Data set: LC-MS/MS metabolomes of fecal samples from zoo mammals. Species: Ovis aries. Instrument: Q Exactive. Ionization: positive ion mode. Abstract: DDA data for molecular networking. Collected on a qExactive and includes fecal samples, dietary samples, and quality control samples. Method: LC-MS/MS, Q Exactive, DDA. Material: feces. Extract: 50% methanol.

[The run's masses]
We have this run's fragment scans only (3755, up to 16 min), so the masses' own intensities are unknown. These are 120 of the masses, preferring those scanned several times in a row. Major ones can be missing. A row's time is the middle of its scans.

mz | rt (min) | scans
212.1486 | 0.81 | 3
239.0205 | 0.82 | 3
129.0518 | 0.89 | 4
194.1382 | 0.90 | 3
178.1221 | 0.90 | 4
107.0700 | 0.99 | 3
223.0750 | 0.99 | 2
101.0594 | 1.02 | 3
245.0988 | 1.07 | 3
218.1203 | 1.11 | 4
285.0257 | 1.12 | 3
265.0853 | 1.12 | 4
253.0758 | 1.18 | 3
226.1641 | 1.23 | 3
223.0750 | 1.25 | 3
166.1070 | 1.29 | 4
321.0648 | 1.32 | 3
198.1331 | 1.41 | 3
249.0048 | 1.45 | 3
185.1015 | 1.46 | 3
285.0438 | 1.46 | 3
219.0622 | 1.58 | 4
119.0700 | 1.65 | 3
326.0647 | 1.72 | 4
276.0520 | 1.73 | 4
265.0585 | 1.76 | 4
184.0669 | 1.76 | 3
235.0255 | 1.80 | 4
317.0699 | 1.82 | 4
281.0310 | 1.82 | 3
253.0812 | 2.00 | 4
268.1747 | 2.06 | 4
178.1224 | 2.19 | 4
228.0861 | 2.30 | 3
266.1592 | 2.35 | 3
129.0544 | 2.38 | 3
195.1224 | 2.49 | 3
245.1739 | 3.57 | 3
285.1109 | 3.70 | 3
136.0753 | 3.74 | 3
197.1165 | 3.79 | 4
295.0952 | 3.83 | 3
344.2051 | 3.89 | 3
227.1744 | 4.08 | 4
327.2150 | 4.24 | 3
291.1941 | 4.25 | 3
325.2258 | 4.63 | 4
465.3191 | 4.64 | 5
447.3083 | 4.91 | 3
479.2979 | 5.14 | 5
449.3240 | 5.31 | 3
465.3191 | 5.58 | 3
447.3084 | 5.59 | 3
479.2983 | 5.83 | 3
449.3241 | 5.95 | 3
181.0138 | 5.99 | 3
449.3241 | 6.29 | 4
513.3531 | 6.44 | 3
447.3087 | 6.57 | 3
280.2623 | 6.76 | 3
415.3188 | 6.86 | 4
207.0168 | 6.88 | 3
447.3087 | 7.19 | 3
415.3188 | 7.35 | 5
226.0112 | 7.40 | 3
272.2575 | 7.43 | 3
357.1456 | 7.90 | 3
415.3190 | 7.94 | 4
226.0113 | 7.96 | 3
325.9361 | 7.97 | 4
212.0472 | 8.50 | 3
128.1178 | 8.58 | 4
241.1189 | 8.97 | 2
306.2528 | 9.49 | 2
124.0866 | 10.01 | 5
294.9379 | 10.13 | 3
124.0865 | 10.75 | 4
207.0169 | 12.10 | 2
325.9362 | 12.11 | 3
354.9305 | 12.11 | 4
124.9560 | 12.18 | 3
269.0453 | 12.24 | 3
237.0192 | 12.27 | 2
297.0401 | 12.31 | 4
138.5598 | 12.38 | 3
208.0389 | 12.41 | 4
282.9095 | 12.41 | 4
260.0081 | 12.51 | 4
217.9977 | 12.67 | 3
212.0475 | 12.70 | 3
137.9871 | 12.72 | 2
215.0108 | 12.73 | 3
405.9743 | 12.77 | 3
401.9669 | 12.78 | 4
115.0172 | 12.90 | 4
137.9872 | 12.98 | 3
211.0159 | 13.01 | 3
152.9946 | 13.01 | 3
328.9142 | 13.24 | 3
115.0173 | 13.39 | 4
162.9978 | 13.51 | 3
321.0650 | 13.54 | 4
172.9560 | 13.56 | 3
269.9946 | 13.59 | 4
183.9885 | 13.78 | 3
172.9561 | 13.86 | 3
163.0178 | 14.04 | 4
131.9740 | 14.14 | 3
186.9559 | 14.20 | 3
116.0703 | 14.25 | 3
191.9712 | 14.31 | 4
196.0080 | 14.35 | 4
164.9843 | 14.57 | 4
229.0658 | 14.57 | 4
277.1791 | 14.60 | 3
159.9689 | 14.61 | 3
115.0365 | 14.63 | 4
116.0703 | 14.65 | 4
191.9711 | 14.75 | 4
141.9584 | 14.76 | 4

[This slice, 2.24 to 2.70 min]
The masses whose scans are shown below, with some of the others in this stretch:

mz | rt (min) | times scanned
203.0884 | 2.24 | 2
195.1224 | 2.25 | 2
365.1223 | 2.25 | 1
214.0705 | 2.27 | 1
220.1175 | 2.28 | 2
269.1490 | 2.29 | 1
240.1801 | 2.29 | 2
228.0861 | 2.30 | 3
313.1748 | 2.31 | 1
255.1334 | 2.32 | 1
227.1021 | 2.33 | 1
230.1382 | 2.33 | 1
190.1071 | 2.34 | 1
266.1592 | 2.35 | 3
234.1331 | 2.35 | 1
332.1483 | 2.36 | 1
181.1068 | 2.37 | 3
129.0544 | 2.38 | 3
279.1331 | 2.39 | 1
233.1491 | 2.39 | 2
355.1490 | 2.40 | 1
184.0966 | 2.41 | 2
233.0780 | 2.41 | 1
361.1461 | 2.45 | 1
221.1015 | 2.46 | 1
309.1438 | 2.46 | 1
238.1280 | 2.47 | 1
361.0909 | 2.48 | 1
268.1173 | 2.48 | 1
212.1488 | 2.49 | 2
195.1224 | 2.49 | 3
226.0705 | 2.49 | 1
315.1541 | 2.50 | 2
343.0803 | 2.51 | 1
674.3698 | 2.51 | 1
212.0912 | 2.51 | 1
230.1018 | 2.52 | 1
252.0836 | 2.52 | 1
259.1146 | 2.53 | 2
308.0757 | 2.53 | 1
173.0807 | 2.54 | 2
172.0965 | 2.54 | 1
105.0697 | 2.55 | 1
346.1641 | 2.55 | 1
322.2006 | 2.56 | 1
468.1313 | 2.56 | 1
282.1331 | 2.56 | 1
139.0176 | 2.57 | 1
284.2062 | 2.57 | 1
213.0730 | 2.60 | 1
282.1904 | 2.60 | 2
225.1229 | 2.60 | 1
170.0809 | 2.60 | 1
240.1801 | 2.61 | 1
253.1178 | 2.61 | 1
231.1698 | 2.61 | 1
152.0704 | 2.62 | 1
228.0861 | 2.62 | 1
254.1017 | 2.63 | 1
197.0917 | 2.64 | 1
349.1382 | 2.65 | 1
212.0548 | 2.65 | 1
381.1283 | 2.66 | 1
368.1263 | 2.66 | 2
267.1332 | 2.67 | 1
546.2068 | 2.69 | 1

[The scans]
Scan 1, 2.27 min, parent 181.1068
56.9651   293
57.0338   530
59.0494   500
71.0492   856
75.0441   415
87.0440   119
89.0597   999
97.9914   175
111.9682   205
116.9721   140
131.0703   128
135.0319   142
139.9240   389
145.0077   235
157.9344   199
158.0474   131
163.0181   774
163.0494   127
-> Best ion formula, uncertain: C7H17O5+. A better scan would help confirm this. (p = 0.73).
Annotated peaks: m/z 57.0338 C3H5O+ | m/z 59.0494 C3H7O+ | m/z 71.0492 C4H7O+ | m/z 75.0441 C3H7O2+ | m/z 87.0440 C4H7O2+ | m/z 89.0597 C4H9O2+ | m/z 131.0703 C6H11O3+

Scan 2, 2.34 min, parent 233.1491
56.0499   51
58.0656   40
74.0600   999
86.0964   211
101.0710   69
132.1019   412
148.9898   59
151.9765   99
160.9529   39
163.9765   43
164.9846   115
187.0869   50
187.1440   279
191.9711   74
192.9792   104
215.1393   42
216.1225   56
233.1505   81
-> Likely formula C10H20N2O4 ([M+H]+, ion C10H21N2O4+). (p = 0.95). Likely class: Carboxylic acids and derivatives.
Annotated peaks: m/z 56.0499 C3H6N+ | m/z 58.0656 C3H8N+ | m/z 74.0600 C3H8NO+ | m/z 86.0964 C5H12N+ | m/z 101.0710 C4H9N2O+ | m/z 132.1019 C6H14NO2+ | m/z 187.1440 C9H19N2O2+ | m/z 215.1393 C10H19N2O3+ | m/z 216.1225 C10H18NO4+ | m/z 233.1505 precursor

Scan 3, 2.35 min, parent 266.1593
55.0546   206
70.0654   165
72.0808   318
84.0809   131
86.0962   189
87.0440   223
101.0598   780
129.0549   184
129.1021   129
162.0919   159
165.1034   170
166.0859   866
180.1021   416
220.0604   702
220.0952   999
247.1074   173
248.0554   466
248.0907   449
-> Mass differences fit C6H12O6 to 86.0962. By mass alone: 129.1021 C6H13N2O+, 101.0598 C5H9O2+, 87.0440 C4H7O2+, 86.0962 C5H12N+, 84.0809 C5H10N+, 72.0808 C4H10N+, 70.0654 C4H8N+, 55.0546 C4H7+.

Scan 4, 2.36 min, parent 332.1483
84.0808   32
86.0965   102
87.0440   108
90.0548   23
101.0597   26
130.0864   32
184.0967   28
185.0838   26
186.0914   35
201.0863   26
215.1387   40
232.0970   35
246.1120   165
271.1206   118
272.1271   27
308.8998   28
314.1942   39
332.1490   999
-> Best ion formula, uncertain: C18H22NO5+. A better scan would help confirm this. (p = 0.78).
Annotated peaks: m/z 84.0808 C5H10N+ | m/z 86.0965 C5H12N+ | m/z 87.0440 C4H7O2+ | m/z 90.0548 C3H8NO2+ | m/z 101.0597 C5H9O2+ | m/z 130.0864 C6H12NO2+ | m/z 184.0967 C9H14NO3+ | m/z 185.0838 C12H11NO+• | m/z 186.0914 C12H12NO+ | m/z 232.0970 C13H14NO3+ | m/z 246.1120 C14H16NO3+ | m/z 271.1206 C16H17NO3+• | m/z 272.1271 C16H18NO3+ | m/z 332.1490 precursor

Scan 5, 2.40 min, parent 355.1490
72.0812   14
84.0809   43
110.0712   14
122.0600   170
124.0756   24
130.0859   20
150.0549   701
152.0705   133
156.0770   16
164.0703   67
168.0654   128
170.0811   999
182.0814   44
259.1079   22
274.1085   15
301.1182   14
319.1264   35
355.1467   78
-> Likely formula C16H22N2O7 ([M+H]+, ion C16H23N2O7+). (p = 0.74).
Annotated peaks: m/z 84.0809 C5H10N+ | m/z 122.0600 C7H8NO+ | m/z 150.0549 C8H8NO2+ | m/z 152.0705 C8H10NO2+ | m/z 164.0703 C9H10NO2+ | m/z 168.0654 C8H10NO3+ | m/z 170.0811 C8H12NO3+ | m/z 182.0814 C9H12NO3+ | m/z 355.1467 precursor

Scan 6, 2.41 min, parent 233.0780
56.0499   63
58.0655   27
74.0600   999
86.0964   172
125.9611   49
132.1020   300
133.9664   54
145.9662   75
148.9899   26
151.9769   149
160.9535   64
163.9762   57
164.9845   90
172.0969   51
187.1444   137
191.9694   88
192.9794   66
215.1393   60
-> Likely inorganic or metal-containing ion. A better scan would help confirm this. (p = 0.78)

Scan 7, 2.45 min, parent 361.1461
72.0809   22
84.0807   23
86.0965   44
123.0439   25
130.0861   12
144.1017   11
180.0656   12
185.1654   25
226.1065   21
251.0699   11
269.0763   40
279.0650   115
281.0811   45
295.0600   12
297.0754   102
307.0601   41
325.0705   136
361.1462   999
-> By mass alone: 144.1017 C7H14NO2+, 130.0861 C6H12NO2+, 123.0439 C7H7O2+, 86.0965 C5H12N+, 84.0807 C5H10N+, 72.0809 C4H10N+.

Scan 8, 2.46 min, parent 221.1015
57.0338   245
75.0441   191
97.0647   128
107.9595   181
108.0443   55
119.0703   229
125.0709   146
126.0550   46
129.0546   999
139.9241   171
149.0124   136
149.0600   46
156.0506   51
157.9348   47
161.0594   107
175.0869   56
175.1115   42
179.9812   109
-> Likely formula C9H16O6 ([M+H]+, ion C9H17O6+). (p = 0.84).
Annotated peaks: m/z 57.0338 C3H5O+ | m/z 75.0441 C3H7O2+ | m/z 97.0647 C6H9O+ | m/z 119.0703 C5H11O3+ | m/z 129.0546 C6H9O3+ | m/z 149.0600 C9H9O2+

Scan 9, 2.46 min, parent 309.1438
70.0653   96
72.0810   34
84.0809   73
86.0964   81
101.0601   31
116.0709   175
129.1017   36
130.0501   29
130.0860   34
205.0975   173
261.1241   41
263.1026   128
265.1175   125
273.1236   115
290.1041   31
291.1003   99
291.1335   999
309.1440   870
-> Likely formula C15H20N2O5 ([M+H]+, ion C15H21N2O5+). A better scan would help confirm this. (p = 0.71).
Annotated peaks: m/z 70.0653 C4H8N+ | m/z 84.0809 C5H10N+ | m/z 86.0964 C5H12N+ | m/z 116.0709 C5H10NO2+ | m/z 205.0975 C11H13N2O2+ | m/z 261.1241 C14H17N2O3+ | m/z 263.1026 C13H15N2O4+ | m/z 265.1175 C13H17N2O4+ | m/z 273.1236 C15H17N2O3+ | m/z 291.1335 C15H19N2O4+ | m/z 309.1440 precursor

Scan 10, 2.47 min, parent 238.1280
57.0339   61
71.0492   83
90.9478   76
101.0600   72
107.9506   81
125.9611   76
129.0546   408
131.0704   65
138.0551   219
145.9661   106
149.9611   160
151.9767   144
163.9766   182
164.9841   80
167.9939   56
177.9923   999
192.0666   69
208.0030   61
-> Appears at about the same time as scan 8, and together they fit one molecule, C9H16O6, as [M+H]+ there and [M+NH4]+ here. From this scan alone: By mass alone: 131.0704 C6H11O3+, 101.0600 C5H9O2+, 71.0492 C4H7O+, 57.0339 C3H5O+.

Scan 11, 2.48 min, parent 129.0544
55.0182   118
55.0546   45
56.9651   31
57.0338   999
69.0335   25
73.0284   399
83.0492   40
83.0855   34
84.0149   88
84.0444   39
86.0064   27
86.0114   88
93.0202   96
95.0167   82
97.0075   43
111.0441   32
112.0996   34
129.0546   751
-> The ion is C6H9O3+. (p = 0.99).
Annotated peaks: m/z 55.0182 C3H3O+ | m/z 55.0546 C4H7+ | m/z 57.0338 C3H5O+ | m/z 73.0284 C3H5O2+ | m/z 129.0546 precursor

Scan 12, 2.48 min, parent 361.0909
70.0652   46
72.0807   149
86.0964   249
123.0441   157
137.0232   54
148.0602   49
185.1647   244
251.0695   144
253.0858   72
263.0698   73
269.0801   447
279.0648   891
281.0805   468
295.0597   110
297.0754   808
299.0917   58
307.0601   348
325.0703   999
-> Mass differences fit 2 H2O to 325.0703, 3 H2O to 307.0601, CH2O2 + H2O to 297.0754. By mass alone: 123.0441 C7H7O2+, 86.0964 C5H12N+, 72.0807 C4H10N+.

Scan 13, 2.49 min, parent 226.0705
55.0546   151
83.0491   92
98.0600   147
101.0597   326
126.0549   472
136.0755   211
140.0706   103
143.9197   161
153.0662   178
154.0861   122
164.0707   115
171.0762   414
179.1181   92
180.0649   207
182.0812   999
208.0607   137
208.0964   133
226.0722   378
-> Best ion formula, uncertain: C10H12NO5+. (p = 0.78).
Annotated peaks: m/z 55.0546 C4H7+ | m/z 83.0491 C5H7O+ | m/z 98.0600 C5H8NO+ | m/z 101.0597 C5H9O2+ | m/z 126.0549 C6H8NO2+ | m/z 136.0755 C8H10NO+ | m/z 140.0706 C7H10NO2+ | m/z 154.0861 C8H12NO2+ | m/z 164.0707 C9H10NO2+ | m/z 180.0649 C9H10NO3+ | m/z 182.0812 C9H12NO3+ | m/z 208.0607 C10H10NO4+ | m/z 226.0722 precursor

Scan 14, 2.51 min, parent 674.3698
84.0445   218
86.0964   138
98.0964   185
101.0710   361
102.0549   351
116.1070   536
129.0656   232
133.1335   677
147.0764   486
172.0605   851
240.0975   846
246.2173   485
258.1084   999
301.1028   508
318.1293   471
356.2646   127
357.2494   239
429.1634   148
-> By mass alone: 172.0605 C7H10NO4+, 147.0764 C5H11N2O3+, 133.1335 C6H17N2O+, 129.0656 C5H9N2O2+, 116.1070 C6H14NO+, 102.0549 C4H8NO2+, 101.0710 C4H9N2O+, 98.0964 C6H12N+, 86.0964 C5H12N+, 84.0445 C4H6NO+.

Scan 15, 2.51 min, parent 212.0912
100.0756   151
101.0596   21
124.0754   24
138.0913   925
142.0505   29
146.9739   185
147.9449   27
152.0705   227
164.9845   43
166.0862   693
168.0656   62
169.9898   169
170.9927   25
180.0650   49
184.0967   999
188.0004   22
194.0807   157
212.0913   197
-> The ion is C10H14NO4+. (p = 1.00).
Annotated peaks: m/z 100.0756 C5H10NO+ | m/z 138.0913 C8H12NO+ | m/z 152.0705 C8H10NO2+ | m/z 166.0862 C9H12NO2+ | m/z 168.0656 C8H10NO3+ | m/z 180.0650 C9H10NO3+ | m/z 184.0967 C9H14NO3+ | m/z 194.0807 C10H12NO3+ | m/z 212.0913 precursor

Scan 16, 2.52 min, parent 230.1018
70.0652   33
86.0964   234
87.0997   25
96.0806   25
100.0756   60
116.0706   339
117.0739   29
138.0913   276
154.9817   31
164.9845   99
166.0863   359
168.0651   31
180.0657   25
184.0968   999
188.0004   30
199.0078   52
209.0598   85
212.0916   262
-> Likely formula C10H15NO5 ([M+H]+, ion C10H16NO5+). (p = 0.94).
Annotated peaks: m/z 86.0964 C5H12N+ | m/z 100.0756 C5H10NO+ | m/z 116.0706 C5H10NO2+ | m/z 138.0913 C8H12NO+ | m/z 166.0863 C9H12NO2+ | m/z 184.0968 C9H14NO3+ | m/z 212.0916 C10H14NO4+

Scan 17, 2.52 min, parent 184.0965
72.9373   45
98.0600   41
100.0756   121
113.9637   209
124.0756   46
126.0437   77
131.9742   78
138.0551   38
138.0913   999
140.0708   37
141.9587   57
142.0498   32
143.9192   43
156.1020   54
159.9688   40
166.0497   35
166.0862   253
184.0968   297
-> The ion is C9H14NO3+. (p = 0.99).
Annotated peaks: m/z 98.0600 C5H8NO+ | m/z 100.0756 C5H10NO+ | m/z 124.0756 C7H10NO+ | m/z 138.0913 C8H12NO+ | m/z 156.1020 C8H14NO2+ | m/z 166.0862 C9H12NO2+ | m/z 184.0968 precursor

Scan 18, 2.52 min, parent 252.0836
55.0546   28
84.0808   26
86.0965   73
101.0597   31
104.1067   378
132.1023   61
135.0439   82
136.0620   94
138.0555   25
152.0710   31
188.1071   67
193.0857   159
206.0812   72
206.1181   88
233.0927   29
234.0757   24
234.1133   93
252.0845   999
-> Comes out with scan 16, and together they fit one molecule, C10H15NO5, as [M+H]+ there and [M+Na]+ here. The ion is then C10H15NNaO5+.

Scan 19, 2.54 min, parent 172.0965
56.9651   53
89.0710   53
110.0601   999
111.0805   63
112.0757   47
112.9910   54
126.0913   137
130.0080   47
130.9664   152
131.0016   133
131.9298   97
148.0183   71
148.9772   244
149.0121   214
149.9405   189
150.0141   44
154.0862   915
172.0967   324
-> Likely formula C8H13NO3 ([M+H]+, ion C8H14NO3+). (p = 0.78).
Annotated peaks: m/z 110.0601 C6H8NO+ | m/z 111.0805 C7H11O+ | m/z 112.0757 C6H10NO+ | m/z 126.0913 C7H12NO+ | m/z 154.0862 C8H12NO2+ | m/z 172.0967 precursor

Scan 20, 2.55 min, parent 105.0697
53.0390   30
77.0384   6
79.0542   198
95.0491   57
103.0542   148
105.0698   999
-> The ion is C8H9+. (p = 1.00).
Annotated peaks: m/z 53.0390 C4H5+ | m/z 79.0542 C6H7+ | m/z 105.0698 precursor

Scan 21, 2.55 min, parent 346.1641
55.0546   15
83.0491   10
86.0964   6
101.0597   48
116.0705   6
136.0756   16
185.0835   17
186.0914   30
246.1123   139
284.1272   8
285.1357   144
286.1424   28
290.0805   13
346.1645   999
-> Candidate ion formulas, none certain: C19H24NO5+, score 0.81. Under C19H24NO5+: fragments: 284.1272 C17H18NO3+, 246.1123 C14H16NO3+, 186.0914 C12H12NO+, 136.0756 C8H10NO+, 116.0705 C5H10NO2+, 101.0597 C5H9O2+, 86.0964 C5H12N+, 83.0491 C5H7O+, 55.0546 C4H7+.

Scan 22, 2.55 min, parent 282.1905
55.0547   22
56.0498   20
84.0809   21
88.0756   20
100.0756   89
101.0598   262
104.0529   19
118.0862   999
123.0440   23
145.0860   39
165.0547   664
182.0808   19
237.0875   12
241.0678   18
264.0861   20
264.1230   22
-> Best ion formula, uncertain: C12H28NO6+. A better scan would help confirm this. (p = 0.65).
Annotated peaks: m/z 101.0598 C5H9O2+

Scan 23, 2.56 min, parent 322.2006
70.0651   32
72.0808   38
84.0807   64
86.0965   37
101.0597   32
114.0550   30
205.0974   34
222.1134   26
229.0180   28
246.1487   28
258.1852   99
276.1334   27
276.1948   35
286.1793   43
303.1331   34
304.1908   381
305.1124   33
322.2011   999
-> Likely formula C18H27NO4 ([M+H]+, ion C18H28NO4+). (p = 0.72).
Annotated peaks: m/z 70.0651 C4H8N+ | m/z 72.0808 C4H10N+ | m/z 84.0807 C5H10N+ | m/z 86.0965 C5H12N+ | m/z 101.0597 C5H9O2+ | m/z 114.0550 C5H8NO2+ | m/z 246.1487 C15H20NO2+ | m/z 258.1852 C17H24NO+ | m/z 276.1948 C17H26NO2+ | m/z 286.1793 C18H24NO2+ | m/z 304.1908 C18H26NO3+ | m/z 322.2011 precursor

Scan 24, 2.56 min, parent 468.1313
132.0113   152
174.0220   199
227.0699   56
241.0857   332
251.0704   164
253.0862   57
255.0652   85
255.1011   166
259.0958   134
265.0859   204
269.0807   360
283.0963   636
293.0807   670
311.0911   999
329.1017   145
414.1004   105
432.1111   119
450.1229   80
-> Candidate ion formulas, none certain: C21H26NO9S+, score 0.46. Mass differences fit 2 H2O to 432.1111, 3 H2O to 414.1004.

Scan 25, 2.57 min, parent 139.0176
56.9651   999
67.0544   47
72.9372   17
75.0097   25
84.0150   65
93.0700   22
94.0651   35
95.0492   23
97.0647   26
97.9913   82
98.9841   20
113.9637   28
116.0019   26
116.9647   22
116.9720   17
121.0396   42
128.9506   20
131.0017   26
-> Reads as calcium adduct ion (CaC4H7N2O+). (p = 0.92)

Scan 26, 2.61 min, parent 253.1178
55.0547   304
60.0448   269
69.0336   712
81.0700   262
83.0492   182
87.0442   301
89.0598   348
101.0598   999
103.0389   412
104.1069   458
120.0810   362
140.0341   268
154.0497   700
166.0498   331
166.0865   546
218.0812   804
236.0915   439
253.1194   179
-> Likely formula C12H13NO4 ([M+NH4]+, ion C12H17N2O4+). (p = 0.84).
Annotated peaks: m/z 55.0547 C4H7+ | m/z 60.0448 C2H6NO+ | m/z 69.0336 C4H5O+ | m/z 81.0700 C6H9+ | m/z 83.0492 C5H7O+ | m/z 87.0442 C4H7O2+ | m/z 89.0598 C4H9O2+ | m/z 101.0598 C5H9O2+ | m/z 103.0389 C4H7O3+ | m/z 120.0810 C8H10N+ | m/z 140.0341 C6H6NO3+ | m/z 154.0497 C7H8NO3+ | m/z 166.0498 C8H8NO3+ | m/z 166.0865 C9H12NO2+ | m/z 218.0812 C12H12NO3+ | m/z 236.0915 C12H14NO4+ | m/z 253.1194 precursor

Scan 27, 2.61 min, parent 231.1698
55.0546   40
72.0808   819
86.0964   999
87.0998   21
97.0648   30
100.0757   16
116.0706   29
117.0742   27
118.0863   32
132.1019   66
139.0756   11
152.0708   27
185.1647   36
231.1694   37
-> Tentatively ValylIsoleucine, CCC(C)C(NC(=O)C(N)C(C)C)C(=O)O or a related isomer (C11H22N2O3, [M+H]+). (p = 0.55). Likely class: Carboxylic acids and derivatives.
Annotated peaks: m/z 55.0546 C4H7+ | m/z 72.0808 C4H10N+ | m/z 86.0964 C5H12N+ | m/z 132.1019 C6H14NO2+ | m/z 231.1694 precursor

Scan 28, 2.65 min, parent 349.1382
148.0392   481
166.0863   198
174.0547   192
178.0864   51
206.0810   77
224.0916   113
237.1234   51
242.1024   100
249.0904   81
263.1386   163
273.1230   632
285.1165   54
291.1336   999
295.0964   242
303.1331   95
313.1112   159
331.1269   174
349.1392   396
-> Best ion formula, uncertain: C17H21N2O6+. (p = 0.86).
Annotated peaks: m/z 148.0392 C8H6NO2+ | m/z 166.0863 C9H12NO2+ | m/z 174.0547 C10H8NO2+ | m/z 178.0864 C10H12NO2+ | m/z 206.0810 C11H12NO3+ | m/z 224.0916 C11H14NO4+ | m/z 237.1234 C12H17N2O3+ | m/z 242.1024 C11H16NO5+ | m/z 263.1386 C14H19N2O3+ | m/z 273.1230 C15H17N2O3+ | m/z 291.1336 C15H19N2O4+ | m/z 303.1331 C16H19N2O4+ | m/z 349.1392 precursor

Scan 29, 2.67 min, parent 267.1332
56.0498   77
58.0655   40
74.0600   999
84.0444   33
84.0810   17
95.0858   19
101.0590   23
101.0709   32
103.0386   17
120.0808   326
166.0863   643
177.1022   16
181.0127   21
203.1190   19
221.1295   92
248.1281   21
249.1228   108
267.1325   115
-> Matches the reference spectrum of H-Thr-Phe-OH. Formula C13H18N2O4, ion [M+H]+, structure CC(O)C(N)C(=O)NC(Cc1ccccc1)C(=O)O.
Annotated peaks: m/z 56.0498 C3H6N+ | m/z 58.0655 C3H8N+ | m/z 74.0600 C3H8NO+ | m/z 84.0444 C4H6NO+ | m/z 84.0810 C5H10N+ | m/z 101.0709 C4H9N2O+ | m/z 120.0808 C8H10N+ phenylalanine immonium | m/z 166.0863 C9H12NO2+ from *NC(Cc1ccccc1)C(=O)O | m/z 177.1022 C10H13N2O+ | m/z 249.1228 C13H17N2O3+ | m/z 267.1325 precursor

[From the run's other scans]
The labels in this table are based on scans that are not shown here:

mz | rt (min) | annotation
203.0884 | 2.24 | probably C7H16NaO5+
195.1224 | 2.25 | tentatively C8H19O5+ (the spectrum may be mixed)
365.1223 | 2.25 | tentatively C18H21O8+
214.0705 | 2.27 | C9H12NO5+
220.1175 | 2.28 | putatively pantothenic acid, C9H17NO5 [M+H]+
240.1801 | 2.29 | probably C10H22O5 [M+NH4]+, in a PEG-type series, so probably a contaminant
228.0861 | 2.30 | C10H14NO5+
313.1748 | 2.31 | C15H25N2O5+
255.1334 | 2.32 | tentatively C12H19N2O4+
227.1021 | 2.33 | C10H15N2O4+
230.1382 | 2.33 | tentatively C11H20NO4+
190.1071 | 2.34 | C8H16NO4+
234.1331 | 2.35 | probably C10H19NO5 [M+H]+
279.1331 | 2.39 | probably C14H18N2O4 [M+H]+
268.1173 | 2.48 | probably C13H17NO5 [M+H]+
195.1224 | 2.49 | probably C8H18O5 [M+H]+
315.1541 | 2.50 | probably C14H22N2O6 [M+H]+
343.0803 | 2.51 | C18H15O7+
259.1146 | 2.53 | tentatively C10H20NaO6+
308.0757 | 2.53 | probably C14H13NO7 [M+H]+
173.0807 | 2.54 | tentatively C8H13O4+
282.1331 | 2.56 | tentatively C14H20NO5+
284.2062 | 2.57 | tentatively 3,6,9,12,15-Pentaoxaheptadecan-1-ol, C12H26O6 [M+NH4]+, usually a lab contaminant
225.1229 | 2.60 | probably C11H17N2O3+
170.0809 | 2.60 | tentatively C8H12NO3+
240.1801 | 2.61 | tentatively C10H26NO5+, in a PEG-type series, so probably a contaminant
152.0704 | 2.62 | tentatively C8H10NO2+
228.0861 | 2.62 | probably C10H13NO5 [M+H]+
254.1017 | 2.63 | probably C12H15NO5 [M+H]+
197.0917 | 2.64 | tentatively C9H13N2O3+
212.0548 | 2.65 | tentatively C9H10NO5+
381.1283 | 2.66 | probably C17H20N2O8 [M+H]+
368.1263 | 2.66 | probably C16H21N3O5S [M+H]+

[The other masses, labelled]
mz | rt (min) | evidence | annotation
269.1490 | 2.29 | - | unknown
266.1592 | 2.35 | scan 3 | unknown
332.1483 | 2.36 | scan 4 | tentatively C18H22NO5+
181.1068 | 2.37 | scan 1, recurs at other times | tentatively C7H17O5+ (perhaps background, or a peak's tail)
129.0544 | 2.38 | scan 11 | C6H9O3+
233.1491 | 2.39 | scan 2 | probably C10H20N2O4 [M+H]+
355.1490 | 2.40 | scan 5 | probably C16H22N2O7 [M+H]+
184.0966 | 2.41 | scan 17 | C9H14NO3+
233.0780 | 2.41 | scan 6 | probably an inorganic or metal-containing ion
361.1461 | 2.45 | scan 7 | unknown
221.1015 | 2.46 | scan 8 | probably C9H16O6 [M+H]+
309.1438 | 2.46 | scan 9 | probably C15H20N2O5 [M+H]+
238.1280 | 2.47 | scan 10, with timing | probably [M+NH4]+ of the molecule that gives 221.1015 (C9H16O6)
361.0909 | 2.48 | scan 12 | unknown
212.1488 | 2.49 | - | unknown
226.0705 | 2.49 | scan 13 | tentatively C10H12NO5+
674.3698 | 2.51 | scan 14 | unknown
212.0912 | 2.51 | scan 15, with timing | probably [M+H-H2O]+ of the molecule that gives 230.1018 (C10H15NO5)
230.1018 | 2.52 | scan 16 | probably C10H15NO5 [M+H]+
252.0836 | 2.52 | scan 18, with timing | probably [M+Na]+ of the molecule that gives 230.1018 (C10H15NO5)
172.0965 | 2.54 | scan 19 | probably C8H13NO3 [M+H]+
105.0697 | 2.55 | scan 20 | C8H9+
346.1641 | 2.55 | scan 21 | unknown
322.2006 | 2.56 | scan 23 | probably C18H27NO4 [M+H]+
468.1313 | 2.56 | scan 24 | unknown
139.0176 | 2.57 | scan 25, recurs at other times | probably a calcium adduct ion (perhaps background, or a peak's tail)
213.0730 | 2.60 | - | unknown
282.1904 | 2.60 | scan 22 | tentatively C12H28NO6+
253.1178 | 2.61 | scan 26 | probably C12H13NO4 [M+NH4]+
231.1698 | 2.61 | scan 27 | tentatively ValylIsoleucine or an isomer, C11H22N2O3 [M+H]+
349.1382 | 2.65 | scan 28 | tentatively C17H21N2O6+
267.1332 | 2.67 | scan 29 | putatively H-Thr-Phe-OH, C13H18N2O4 [M+H]+
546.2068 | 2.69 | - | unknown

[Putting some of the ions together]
- At 2.46 min, 2 masses probably come from one molecule, C9H16O6: 221.1015 [M+H]+ and 238.1280 [M+NH4]+.
- At 2.52 min, 3 masses probably come from one molecule, C10H15NO5: 230.1018 [M+H]+, 252.0836 [M+Na]+ and 212.0912 [M+H-H2O]+.